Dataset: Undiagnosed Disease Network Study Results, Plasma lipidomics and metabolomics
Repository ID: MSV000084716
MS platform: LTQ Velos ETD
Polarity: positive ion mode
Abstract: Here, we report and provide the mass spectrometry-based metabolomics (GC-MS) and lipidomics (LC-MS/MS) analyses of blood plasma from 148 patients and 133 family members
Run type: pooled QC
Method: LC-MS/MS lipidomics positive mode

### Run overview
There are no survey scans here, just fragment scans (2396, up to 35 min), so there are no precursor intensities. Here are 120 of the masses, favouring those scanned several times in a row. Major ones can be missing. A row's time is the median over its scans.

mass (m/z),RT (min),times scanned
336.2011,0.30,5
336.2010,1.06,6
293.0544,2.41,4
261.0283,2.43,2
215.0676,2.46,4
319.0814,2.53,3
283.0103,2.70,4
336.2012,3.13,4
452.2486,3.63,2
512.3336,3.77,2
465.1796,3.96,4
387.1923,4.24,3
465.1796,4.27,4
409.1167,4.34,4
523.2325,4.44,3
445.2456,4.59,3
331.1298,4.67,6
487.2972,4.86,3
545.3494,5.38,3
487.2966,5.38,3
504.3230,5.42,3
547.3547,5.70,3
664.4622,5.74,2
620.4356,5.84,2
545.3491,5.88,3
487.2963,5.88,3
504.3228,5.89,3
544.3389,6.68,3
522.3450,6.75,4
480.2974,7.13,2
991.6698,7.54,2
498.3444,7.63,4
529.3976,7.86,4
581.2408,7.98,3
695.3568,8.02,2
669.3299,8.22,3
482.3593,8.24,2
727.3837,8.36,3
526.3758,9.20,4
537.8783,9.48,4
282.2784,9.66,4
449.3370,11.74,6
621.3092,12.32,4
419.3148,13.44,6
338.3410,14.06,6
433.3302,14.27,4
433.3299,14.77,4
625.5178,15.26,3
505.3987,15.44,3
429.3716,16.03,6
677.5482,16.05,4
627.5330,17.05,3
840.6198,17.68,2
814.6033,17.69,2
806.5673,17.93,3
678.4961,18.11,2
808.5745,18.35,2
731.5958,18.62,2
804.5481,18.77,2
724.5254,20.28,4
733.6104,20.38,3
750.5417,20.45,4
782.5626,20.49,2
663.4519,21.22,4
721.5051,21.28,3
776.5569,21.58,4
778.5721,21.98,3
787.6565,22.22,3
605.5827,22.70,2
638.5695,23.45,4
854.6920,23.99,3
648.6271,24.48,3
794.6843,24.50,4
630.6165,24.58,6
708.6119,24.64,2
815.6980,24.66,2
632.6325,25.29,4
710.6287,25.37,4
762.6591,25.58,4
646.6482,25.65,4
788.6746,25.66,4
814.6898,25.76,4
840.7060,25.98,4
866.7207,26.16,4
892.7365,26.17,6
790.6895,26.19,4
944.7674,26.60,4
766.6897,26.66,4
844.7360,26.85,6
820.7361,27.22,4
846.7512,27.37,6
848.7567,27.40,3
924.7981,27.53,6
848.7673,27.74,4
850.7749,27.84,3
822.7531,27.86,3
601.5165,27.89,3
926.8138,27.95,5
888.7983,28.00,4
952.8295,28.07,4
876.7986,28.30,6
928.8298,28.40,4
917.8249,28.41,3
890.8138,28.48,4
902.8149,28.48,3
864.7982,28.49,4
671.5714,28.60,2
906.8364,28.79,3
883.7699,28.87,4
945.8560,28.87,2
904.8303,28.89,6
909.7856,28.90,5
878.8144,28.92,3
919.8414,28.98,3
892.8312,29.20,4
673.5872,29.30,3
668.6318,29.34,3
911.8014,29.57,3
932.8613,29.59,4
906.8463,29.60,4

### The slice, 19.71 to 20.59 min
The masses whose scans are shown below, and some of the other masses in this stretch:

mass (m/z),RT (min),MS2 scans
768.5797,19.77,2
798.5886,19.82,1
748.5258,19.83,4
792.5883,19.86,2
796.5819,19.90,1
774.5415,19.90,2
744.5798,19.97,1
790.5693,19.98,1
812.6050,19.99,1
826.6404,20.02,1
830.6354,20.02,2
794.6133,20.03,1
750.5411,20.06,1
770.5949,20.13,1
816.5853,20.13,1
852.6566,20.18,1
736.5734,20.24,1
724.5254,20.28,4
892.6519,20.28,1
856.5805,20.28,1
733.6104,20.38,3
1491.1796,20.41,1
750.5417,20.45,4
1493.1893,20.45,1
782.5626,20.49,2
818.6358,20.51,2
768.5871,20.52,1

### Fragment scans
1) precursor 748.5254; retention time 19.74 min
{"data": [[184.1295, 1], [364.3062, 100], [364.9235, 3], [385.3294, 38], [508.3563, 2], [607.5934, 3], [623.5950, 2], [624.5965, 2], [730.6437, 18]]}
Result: Tentative composition C43H75NO7P+.

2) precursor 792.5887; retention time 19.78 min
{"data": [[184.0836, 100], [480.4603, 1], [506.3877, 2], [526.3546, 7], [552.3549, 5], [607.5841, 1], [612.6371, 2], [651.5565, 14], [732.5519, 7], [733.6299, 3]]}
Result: Tentative composition C46H83NO7P+. Much of the strong signal is not assigned to this ion.

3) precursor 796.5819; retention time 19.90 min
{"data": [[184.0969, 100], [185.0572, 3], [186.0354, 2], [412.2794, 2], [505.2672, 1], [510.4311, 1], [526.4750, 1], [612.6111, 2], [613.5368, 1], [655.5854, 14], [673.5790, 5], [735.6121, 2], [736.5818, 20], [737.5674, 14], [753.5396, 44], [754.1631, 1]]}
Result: Tentative composition C45H83NO8P+.

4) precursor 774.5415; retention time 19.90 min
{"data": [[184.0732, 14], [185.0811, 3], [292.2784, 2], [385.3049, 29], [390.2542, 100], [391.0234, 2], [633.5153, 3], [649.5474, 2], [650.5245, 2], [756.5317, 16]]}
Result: Precursor loses H2O to 756.5317. Tentative composition C45H77NO7P+. A better scan would help confirm this. (p = 0.74)

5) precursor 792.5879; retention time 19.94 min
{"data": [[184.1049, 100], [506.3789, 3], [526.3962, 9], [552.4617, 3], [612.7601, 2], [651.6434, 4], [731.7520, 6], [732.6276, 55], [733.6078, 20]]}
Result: Tentative composition C46H83NO7P+. A better scan would help confirm this. Much of the strong signal is not assigned to this ion.

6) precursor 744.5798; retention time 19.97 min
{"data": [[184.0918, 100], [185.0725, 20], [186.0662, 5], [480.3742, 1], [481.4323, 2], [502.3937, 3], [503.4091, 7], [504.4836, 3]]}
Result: Tentative composition C42H81NO7P+. The selected precursor is its M+2 isotope peak.

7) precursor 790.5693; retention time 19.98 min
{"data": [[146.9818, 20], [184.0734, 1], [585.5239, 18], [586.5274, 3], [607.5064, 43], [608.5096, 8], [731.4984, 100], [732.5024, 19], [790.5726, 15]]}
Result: Precursor loses C3H9N to 731.4984. Assigned product ions: 731.4984 C41H73NaO7P+, 585.5239 C39H69O3+, 146.9818 C2H5NaO4P+. Likely formula C44H82NO7P ([M+Na]+, ion C44H82NNaO7P+). (p = 0.74) Likely class: Glycerophospholipids.

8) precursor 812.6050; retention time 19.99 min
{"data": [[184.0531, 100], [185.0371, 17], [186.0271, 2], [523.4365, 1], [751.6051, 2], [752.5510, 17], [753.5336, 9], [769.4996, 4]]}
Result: Tentative composition C46H85NO8P+. The selected precursor is its M+2 isotope peak.

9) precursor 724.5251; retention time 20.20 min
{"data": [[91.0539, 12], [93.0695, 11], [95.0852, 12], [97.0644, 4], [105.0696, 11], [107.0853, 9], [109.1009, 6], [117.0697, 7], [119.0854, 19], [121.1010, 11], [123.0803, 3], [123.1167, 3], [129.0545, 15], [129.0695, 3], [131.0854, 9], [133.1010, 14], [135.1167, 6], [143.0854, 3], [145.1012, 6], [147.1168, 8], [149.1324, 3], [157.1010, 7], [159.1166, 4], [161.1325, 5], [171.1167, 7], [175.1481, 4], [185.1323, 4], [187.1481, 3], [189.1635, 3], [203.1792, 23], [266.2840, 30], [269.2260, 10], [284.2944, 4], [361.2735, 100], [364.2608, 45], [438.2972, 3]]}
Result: Ion formula C41H75NO7P+; adduct and structure open. (p = 1.00) Likely class: Glycerophospholipids.

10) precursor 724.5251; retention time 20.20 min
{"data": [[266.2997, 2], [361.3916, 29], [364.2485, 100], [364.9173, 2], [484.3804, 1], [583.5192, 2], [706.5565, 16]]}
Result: Likely the lipid PE 36:3 (C41H76NO8P, [M+H-H2O]+). (p = 0.72)

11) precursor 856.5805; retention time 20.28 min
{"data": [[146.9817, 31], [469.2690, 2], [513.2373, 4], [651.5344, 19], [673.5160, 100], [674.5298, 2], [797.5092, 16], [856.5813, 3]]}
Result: Precursor loses C3H9N to 797.5092. Peaks explained: 797.5092 C45H75NaO8P+, 651.5344 C43H71O4+, 146.9817 C2H5NaO4P+. A weak lead: PC 40:6, C48H84NO8P, [M+Na]+. (p = 0.61)

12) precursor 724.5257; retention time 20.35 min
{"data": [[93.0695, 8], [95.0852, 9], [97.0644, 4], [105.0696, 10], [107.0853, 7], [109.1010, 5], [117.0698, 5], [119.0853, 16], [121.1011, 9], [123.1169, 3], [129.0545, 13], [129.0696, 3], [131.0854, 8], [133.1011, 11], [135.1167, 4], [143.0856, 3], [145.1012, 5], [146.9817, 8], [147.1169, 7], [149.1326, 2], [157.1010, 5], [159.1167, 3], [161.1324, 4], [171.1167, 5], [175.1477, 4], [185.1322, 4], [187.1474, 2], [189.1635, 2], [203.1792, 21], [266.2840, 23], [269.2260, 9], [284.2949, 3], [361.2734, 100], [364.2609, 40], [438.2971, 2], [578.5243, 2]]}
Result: Ion formula C41H75NO7P+; adduct and structure open. (p = 1.00) Likely class: Glycerophospholipids.

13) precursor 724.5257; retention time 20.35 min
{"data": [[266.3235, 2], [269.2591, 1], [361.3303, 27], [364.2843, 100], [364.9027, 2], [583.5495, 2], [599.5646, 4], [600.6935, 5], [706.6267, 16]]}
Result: Tentative composition C41H75NO7P+. A better scan would help confirm this. (p = 0.71)

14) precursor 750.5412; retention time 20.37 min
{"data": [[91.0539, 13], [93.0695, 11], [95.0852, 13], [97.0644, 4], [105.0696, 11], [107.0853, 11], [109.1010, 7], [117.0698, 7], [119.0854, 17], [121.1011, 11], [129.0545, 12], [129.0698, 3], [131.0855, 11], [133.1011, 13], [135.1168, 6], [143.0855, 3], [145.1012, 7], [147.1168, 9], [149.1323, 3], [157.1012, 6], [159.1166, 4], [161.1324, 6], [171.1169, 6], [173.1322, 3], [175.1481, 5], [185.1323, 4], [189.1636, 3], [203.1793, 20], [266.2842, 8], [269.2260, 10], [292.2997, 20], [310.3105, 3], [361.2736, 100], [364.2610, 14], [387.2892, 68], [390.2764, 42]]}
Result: Ion formula C43H77NO7P+; adduct and structure open. (p = 1.00) Likely class: Glycerophospholipids.

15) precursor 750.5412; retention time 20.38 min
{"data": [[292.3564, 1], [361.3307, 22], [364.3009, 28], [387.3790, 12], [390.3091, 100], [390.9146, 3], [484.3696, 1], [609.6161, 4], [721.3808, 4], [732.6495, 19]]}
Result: Ion formula C43H77NO7P+; adduct and structure open. A better scan would help confirm this.

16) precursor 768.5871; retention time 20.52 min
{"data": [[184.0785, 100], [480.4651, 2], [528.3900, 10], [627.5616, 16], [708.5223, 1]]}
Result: Tentative composition C44H83NO7P+. Much of the strong signal is not assigned to this ion.

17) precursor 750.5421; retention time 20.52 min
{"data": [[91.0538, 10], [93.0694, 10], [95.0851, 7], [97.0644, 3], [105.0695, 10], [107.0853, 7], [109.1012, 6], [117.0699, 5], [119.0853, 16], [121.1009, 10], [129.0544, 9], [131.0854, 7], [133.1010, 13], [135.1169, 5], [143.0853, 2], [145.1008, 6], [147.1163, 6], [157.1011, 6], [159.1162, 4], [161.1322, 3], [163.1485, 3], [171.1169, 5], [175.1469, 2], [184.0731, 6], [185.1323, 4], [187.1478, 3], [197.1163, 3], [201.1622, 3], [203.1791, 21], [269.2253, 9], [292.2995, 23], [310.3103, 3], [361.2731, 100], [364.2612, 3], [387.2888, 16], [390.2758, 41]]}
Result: Ion formula C43H77NO7P+; adduct and structure open. (p = 1.00) Likely class: Glycerophospholipids.

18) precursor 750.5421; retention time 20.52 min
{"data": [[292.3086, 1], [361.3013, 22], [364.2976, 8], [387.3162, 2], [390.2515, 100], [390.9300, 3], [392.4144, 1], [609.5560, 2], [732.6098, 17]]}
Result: A weak lead: PE 38:4, C43H78NO8P, [M+H-H2O]+. (p = 0.59)

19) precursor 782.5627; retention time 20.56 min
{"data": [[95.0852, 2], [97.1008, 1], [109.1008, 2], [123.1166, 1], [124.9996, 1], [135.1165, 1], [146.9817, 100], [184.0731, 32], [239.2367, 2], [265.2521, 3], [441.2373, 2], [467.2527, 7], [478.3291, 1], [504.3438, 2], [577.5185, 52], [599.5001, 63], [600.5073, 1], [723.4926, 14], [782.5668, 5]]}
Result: Fragment formulas: 723.4926 C39H73NaO8P+, 577.5185 C37H69O4+, 146.9817 C2H5NaO4P+. [M+Na]+ of PC 34:1, C42H82NO8P. (p = 0.97)

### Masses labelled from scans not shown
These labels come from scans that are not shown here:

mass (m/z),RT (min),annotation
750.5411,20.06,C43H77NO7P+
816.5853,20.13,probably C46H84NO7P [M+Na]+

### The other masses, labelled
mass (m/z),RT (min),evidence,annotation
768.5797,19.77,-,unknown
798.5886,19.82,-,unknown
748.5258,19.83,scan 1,tentatively C43H75NO7P+
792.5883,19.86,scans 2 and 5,tentatively C46H83NO7P+ (the spectrum may be mixed)
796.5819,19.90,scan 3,tentatively C45H83NO8P+
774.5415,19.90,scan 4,tentatively C45H77NO7P+
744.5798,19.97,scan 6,perhaps an isotope peak of C42H81NO7P+
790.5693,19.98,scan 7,probably C44H82NO7P [M+Na]+
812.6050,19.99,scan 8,perhaps an isotope peak of C46H85NO8P+
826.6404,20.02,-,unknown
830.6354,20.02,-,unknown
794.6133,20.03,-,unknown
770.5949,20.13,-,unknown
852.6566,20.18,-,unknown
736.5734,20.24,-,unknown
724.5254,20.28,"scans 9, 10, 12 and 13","likely PE 36:3, C41H76NO8P [M+H-H2O]+"
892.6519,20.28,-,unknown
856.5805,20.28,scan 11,"tentatively PC 40:6, C48H84NO8P [M+Na]+"
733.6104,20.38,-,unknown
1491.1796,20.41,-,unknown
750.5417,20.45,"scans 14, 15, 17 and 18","tentatively PE 38:4, C43H78NO8P [M+H-H2O]+"
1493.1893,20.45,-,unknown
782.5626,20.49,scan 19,"PC 34:1, C42H82NO8P [M+Na]+"
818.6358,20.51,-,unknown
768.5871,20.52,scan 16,tentatively C44H83NO7P+ (the spectrum may be mixed)